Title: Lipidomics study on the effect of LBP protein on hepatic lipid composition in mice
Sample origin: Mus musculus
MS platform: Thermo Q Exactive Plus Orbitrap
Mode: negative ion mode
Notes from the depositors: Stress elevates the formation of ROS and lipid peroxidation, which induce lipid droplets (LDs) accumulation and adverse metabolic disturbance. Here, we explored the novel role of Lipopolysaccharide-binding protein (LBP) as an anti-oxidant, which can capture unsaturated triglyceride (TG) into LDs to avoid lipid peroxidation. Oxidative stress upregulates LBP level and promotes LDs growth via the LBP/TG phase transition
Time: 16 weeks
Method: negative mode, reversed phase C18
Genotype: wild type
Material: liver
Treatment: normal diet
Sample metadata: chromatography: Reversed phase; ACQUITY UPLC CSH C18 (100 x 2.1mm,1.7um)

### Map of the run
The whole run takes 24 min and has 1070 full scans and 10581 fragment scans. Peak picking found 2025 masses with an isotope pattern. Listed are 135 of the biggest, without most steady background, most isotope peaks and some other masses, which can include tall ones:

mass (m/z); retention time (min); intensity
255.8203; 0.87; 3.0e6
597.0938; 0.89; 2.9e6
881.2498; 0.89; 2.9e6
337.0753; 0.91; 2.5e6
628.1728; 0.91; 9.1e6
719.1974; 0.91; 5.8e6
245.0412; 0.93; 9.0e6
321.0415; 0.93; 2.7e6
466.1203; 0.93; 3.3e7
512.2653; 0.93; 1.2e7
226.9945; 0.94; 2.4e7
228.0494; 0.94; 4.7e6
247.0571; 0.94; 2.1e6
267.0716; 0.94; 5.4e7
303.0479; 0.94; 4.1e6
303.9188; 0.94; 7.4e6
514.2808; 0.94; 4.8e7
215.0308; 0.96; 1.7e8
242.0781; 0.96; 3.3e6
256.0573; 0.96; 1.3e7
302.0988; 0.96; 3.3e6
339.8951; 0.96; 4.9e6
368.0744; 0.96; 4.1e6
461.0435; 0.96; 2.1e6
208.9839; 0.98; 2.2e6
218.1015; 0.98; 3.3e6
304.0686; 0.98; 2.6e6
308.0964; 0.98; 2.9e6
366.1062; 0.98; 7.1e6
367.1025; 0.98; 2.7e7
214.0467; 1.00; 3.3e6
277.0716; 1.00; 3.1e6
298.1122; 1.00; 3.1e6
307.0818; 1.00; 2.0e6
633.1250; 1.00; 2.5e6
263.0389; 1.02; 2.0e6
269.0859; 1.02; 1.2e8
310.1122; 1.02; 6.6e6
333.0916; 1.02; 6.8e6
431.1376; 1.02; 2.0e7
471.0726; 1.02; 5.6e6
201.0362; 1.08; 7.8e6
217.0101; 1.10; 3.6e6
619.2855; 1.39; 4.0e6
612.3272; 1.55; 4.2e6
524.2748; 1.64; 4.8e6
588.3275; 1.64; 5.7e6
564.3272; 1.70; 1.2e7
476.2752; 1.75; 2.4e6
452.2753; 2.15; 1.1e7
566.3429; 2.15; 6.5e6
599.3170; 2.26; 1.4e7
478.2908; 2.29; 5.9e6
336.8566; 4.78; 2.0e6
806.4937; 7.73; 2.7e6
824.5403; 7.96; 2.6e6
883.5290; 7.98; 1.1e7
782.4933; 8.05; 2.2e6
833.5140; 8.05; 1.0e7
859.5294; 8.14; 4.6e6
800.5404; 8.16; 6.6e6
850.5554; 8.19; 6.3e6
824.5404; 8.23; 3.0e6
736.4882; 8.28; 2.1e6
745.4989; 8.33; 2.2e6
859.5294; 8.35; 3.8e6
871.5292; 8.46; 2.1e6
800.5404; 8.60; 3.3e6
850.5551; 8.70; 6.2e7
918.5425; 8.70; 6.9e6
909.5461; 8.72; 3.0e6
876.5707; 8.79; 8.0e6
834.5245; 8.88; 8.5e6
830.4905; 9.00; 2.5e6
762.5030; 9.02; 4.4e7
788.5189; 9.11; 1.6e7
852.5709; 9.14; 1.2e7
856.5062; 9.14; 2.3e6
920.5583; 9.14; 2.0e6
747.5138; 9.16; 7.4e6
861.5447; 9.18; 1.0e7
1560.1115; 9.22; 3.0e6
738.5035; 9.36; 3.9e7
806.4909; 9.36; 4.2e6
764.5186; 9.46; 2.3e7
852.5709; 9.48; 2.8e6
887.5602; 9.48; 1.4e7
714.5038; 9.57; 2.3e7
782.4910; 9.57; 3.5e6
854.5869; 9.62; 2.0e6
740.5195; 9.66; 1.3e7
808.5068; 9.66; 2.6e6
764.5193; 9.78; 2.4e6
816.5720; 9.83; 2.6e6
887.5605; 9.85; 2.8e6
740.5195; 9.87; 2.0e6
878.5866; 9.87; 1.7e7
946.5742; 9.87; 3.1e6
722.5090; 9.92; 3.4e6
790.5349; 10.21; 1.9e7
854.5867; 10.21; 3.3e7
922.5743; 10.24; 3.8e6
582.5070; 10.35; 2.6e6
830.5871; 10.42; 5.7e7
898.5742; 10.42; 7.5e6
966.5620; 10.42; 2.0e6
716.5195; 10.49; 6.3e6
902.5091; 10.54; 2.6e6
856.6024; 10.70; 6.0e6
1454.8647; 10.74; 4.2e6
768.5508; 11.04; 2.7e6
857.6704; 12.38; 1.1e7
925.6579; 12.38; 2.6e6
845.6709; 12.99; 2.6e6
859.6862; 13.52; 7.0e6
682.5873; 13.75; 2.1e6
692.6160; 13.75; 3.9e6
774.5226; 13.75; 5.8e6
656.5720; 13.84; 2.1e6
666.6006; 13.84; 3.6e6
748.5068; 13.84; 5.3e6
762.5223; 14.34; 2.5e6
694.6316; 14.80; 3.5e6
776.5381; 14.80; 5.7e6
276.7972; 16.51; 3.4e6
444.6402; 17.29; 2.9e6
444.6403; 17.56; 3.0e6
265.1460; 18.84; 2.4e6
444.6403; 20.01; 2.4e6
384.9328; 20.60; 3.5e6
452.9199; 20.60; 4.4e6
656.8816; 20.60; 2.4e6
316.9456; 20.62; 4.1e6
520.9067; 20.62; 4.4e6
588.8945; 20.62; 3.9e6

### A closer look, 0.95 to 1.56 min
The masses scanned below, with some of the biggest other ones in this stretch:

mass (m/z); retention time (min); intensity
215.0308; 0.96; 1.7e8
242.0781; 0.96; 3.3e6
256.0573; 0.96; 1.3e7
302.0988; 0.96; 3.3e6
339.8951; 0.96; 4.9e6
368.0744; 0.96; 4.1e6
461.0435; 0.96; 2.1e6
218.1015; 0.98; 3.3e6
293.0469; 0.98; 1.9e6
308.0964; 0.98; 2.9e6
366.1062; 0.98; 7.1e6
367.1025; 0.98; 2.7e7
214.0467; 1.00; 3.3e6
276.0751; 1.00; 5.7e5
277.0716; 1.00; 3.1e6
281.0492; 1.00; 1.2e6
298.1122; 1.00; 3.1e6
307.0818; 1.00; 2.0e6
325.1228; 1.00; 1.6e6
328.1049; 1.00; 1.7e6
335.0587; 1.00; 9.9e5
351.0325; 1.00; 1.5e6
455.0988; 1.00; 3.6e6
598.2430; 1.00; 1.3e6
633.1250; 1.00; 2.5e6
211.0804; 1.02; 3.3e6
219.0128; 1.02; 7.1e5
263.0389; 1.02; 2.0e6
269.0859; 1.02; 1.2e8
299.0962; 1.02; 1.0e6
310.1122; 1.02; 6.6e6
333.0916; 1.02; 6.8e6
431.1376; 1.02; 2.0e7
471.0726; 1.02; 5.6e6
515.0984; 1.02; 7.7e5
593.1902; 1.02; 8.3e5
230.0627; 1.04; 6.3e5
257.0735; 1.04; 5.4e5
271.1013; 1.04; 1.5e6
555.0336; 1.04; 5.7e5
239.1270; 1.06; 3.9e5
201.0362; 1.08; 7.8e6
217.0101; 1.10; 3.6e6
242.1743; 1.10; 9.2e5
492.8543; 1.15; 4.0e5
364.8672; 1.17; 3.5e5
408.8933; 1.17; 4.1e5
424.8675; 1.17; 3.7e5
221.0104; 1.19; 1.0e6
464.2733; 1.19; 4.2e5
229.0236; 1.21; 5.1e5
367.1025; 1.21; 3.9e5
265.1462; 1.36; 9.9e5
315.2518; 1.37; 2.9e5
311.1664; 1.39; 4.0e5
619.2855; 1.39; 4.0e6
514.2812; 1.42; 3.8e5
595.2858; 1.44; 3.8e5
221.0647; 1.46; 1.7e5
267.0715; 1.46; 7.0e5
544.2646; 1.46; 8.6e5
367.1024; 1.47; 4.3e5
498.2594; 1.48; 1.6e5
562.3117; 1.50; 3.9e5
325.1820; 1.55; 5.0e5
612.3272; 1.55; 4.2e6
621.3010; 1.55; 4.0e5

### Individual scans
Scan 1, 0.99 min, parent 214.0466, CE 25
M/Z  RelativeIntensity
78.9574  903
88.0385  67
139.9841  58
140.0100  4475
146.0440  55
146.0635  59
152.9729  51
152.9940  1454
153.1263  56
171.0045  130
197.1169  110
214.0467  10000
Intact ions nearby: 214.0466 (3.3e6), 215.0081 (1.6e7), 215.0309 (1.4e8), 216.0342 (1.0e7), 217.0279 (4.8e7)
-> Composition C5H13NO6P-; not identified further. Estimated probability 1.00.

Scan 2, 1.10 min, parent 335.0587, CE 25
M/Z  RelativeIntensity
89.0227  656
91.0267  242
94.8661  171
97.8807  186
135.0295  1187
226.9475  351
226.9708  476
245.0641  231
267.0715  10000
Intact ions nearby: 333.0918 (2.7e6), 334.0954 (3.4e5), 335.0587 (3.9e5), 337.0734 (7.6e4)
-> Composition C11H12N4NaO7-; not identified further. Another ion of the same compound would help confirm this. Estimated probability 0.97.

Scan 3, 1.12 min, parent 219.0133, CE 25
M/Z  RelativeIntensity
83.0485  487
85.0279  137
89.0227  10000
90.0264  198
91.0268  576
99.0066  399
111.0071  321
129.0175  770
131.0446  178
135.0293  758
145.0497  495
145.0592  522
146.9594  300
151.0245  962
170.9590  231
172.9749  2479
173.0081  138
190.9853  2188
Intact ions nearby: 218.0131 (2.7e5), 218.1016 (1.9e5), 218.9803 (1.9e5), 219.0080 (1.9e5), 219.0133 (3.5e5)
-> Tentative composition C7H7O8-. The call may need more than this one scan. Much of the strong signal is not assigned to this ion. The spectrum may be mixed.

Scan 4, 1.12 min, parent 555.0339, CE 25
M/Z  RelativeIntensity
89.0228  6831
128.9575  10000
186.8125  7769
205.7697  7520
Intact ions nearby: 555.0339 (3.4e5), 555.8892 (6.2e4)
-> Reads as inorganic or metal-containing ion. Estimated probability 0.65.

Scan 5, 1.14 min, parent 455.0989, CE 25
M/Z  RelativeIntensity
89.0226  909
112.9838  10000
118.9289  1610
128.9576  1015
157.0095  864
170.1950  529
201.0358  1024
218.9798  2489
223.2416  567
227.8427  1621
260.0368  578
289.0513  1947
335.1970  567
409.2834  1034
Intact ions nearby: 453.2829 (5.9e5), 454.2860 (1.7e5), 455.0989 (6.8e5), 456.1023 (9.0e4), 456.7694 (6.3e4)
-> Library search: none. Ranked ion formulas (unconfirmed): C22H20FN4O2S2- 0.23.

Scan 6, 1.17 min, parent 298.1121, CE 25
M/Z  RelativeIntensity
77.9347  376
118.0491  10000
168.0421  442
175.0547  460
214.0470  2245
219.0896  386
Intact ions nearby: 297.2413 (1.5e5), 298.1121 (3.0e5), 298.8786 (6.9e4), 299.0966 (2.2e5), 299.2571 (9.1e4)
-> Composition C10H20NO9-; not identified further. A better scan would help confirm this. Estimated probability 0.96.
Chance of each structure for C9H19NO7 [M+HCOO]-: 0.14 CC(O)C(N)C(=O)OCC(O)C(O)C(O)CO (in silico); 0.86 none of these

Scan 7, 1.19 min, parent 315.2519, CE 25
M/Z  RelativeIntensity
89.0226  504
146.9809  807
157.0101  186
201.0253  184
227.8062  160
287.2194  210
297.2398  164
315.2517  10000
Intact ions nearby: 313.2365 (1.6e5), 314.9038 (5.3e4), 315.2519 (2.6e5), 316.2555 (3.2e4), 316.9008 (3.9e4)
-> Tentative composition C18H35O4-. A better scan would help confirm this.

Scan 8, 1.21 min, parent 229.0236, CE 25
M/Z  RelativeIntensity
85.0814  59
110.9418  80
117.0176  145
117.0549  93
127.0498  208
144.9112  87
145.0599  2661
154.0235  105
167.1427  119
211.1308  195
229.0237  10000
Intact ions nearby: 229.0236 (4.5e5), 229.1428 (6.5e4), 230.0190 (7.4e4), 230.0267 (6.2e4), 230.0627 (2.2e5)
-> Reads as inorganic or metal-containing ion. A better scan would help confirm this. Estimated probability 0.78.

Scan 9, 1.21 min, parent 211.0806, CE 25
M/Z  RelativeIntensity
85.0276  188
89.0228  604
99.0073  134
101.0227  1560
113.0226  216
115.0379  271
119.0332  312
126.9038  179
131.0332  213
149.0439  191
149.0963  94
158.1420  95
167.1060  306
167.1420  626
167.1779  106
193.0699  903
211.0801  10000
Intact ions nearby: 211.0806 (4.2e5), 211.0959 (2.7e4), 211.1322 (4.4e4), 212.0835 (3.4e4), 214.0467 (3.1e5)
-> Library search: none. Formula: undetermined. Neutral losses: H2O to 193.0699.

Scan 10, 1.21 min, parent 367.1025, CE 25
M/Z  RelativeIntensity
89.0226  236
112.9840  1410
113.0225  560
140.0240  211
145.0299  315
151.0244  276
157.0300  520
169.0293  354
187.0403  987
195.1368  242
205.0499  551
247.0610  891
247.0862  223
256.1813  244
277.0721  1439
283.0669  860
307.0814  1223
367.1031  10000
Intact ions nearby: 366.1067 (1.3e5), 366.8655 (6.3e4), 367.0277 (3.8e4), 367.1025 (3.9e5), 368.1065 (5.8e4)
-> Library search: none. Formula: undetermined. Neutral losses: C2H4O2 to 307.0814, C6H10O5 to 205.0499, C6H12O6 to 187.0403.

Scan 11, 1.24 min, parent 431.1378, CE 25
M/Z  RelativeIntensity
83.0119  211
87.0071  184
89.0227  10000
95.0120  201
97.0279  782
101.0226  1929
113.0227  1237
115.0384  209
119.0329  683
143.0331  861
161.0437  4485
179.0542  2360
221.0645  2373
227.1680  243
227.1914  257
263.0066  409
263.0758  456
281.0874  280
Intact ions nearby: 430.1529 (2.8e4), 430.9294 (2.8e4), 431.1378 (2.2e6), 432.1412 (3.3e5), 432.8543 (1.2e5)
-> Tentative composition C15H27O14-. Estimated probability 0.64.

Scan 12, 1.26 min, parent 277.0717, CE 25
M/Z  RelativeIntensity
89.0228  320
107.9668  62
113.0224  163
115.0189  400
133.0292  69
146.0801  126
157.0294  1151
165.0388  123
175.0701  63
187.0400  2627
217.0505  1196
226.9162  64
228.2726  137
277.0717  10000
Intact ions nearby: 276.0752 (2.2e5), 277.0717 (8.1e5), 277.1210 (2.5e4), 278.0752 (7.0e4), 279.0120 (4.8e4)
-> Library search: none. Formula: undetermined. Neutral losses: C2H4O2 to 217.0505, C6H10O5 to 115.0189.

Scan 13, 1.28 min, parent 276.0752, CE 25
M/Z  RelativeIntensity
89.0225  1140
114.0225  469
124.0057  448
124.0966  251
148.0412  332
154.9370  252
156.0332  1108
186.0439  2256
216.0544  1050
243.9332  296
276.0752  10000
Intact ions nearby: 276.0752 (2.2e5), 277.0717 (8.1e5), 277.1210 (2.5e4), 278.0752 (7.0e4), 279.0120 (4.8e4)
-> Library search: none. Formula: undetermined. Neutral losses: C2H4O2 to 216.0544, C6H10O5 to 114.0225.

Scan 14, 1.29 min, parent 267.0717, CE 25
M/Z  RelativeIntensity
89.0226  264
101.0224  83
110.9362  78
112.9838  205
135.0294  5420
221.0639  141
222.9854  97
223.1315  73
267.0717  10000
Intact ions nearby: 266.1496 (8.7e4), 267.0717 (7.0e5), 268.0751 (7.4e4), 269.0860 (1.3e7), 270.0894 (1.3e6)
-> Tentative composition C10H11N4O5-. Estimated probability 0.84.

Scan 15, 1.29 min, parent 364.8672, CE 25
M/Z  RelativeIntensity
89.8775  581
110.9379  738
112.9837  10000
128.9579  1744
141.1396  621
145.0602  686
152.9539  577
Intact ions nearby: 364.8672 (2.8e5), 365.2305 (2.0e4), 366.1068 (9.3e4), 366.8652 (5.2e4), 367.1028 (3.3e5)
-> Reads as inorganic or metal-containing ion. Estimated probability 0.80.

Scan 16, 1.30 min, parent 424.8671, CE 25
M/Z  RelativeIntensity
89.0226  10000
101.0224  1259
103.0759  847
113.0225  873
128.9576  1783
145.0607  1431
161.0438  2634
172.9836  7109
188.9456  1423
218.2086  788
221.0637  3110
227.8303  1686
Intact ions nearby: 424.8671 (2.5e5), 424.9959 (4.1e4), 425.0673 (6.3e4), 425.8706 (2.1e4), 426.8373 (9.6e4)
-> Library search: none. Formula: undetermined.

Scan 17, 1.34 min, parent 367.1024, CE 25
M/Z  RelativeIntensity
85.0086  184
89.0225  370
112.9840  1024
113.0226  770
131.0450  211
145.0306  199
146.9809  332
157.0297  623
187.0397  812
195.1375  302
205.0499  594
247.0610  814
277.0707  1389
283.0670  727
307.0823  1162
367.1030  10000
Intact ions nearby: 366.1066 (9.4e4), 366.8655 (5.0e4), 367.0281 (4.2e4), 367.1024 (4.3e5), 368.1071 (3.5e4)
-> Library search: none. Formula: undetermined. Neutral losses: C6H10O5 to 205.0499, C6H12O6 to 187.0397.

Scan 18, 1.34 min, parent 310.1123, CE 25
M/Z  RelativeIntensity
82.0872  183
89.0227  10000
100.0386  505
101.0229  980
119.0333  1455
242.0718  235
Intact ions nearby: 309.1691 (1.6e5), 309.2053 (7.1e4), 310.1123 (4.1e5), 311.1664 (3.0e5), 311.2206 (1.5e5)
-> Tentative composition C11H20NO9-. Much of the strong signal is not assigned to this ion.

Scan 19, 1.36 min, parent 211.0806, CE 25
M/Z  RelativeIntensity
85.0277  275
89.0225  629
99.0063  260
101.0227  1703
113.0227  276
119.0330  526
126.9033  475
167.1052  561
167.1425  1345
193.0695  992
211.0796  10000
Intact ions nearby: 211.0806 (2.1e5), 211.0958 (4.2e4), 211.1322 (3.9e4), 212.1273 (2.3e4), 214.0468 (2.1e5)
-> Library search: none. Formula: undetermined. Neutral losses: H2O to 193.0695.

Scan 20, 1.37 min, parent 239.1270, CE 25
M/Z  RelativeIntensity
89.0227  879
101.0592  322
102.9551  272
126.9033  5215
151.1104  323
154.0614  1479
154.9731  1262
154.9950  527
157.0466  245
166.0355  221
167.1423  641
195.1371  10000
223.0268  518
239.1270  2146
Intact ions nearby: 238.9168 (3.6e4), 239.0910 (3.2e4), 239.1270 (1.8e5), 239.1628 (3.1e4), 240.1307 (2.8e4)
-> C13H19O4-; most likely C13H20O4 as [M-H]-. No structure assigned. A better scan would help confirm this. Estimated probability 0.92.
Chance of each structure for C13H20O4 [M-H]-: 0.06 CC(C)CC(=O)C1=C(O)C(CC(C)C)OC1=O; 0.06 CC(C)(C)C(=O)C1(O)OC(=O)C=C1C(C)(C)C (in silico); 0.88 none of these

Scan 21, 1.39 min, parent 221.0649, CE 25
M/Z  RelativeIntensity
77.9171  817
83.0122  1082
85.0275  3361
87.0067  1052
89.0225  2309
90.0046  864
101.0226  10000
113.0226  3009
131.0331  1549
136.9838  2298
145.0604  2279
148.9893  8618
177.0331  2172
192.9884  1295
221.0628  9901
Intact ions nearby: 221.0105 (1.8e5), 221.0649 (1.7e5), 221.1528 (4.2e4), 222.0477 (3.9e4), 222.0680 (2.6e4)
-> Tentative composition C8H13O7-. May be an in-source fragment. The spectrum may be mixed.

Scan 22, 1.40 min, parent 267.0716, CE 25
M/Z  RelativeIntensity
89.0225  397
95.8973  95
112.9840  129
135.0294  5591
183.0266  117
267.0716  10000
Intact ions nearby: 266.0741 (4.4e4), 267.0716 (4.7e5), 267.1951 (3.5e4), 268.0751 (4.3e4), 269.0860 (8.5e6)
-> Tentative composition C10H11N4O5-. Estimated probability 0.84.

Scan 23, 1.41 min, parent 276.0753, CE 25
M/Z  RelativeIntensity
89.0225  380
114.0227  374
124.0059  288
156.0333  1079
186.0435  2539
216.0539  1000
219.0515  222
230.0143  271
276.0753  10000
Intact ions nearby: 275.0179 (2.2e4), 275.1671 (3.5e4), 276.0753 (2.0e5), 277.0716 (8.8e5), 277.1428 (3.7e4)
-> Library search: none. Ranked ion formulas (unconfirmed): C7H20NO6P2- 0.12. Neutral losses: C2H4O2 to 216.0539, C6H10O5 to 114.0227.

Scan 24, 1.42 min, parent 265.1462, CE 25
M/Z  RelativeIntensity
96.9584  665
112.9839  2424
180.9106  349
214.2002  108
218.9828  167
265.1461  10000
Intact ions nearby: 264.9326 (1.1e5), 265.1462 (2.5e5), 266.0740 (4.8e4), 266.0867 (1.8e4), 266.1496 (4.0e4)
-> Reads as inorganic or metal-containing ion. Estimated probability 0.80.

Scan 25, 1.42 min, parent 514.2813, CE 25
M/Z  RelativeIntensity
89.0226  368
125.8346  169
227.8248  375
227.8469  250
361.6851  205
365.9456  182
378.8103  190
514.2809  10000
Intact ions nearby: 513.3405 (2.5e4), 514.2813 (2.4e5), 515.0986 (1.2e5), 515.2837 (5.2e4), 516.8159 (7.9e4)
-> Tentative composition C26H44NO7S-. A better scan would help confirm this.

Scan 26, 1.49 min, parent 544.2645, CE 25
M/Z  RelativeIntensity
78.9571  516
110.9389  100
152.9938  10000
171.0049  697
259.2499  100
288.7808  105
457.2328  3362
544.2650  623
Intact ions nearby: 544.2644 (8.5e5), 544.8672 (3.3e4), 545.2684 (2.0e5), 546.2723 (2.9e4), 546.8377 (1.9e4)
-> Composition C26H43NO9P-; not identified further. Estimated probability 0.90. Class: Glycerophospholipids. Another ion of the same compound would help confirm this.

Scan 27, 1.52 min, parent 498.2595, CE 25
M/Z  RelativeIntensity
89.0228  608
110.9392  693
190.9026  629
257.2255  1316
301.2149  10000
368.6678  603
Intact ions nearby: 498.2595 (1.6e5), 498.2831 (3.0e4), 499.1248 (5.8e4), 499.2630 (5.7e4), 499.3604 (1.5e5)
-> Probably LPE 20:5, C25H42NO7P, as [M-H]-. Estimated probability 0.72.

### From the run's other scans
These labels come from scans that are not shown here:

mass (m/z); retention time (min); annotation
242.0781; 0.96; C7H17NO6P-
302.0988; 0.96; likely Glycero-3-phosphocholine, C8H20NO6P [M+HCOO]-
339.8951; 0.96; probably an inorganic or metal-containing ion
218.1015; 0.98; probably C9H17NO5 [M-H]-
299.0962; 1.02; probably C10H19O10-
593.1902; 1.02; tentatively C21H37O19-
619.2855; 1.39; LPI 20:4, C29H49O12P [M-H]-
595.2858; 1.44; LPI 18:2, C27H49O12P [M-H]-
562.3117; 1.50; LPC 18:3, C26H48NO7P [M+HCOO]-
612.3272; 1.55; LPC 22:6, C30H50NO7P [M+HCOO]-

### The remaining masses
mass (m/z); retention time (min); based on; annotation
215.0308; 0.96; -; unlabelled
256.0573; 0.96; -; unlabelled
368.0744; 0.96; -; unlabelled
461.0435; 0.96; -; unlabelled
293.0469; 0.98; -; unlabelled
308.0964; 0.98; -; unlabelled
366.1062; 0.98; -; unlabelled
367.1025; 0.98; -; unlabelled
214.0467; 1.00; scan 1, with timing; C5H13NO6P-, probably an in-source fragment of the molecule that gives 298.1122 (C10H20NO9-)
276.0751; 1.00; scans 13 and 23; unlabelled
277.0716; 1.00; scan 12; unlabelled
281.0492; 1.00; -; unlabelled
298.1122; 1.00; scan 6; probably C10H20NO9-
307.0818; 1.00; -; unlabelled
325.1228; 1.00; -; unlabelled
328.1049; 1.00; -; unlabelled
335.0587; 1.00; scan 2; probably C11H12N4NaO7-
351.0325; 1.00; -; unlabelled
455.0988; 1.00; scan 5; unlabelled
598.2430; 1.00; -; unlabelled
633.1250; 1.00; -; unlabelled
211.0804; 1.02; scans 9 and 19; unlabelled
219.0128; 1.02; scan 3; tentatively C7H7O8- (the spectrum may be mixed)
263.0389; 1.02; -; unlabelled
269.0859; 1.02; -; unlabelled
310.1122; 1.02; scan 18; tentatively C11H20NO9- (the spectrum may be mixed)
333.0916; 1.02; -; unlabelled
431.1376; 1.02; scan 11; tentatively C15H27O14-
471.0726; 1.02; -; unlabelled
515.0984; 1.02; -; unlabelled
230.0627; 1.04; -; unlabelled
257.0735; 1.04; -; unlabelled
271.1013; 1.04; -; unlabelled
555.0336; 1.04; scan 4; probably an inorganic or metal-containing ion
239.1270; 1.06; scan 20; probably C13H20O4 [M-H]-
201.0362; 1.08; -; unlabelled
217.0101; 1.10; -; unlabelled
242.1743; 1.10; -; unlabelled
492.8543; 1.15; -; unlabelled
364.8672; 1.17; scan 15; probably an inorganic or metal-containing ion
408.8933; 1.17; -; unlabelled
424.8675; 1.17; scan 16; unlabelled
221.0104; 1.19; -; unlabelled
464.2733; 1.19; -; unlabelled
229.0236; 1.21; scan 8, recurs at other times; probably an inorganic or metal-containing ion (perhaps background, or a peak's tail)
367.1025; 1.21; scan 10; unlabelled
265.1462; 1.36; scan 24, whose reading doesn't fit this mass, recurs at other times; unlabelled (perhaps background, or a peak's tail)
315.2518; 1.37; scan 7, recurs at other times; tentatively C18H35O4- (perhaps background, or a peak's tail)
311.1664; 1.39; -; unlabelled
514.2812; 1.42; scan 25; tentatively C26H44NO7S-
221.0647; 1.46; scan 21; tentatively C8H13O7- (the spectrum may be mixed)
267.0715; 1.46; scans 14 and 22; tentatively C10H11N4O5-
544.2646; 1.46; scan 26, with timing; probably [M+HCOO]- of the molecule that gives 498.2594 (likely LPE 20:5)
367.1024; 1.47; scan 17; unlabelled
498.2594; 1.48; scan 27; likely LPE 20:5, C25H42NO7P [M-H]-
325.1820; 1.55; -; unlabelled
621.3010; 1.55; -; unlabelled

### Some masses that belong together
- At 1.48 min, 2 masses probably come from one molecule, likely LPE 20:5 (C25H42NO7P): 498.2594 [M-H]- and 544.2646 [M+HCOO]-.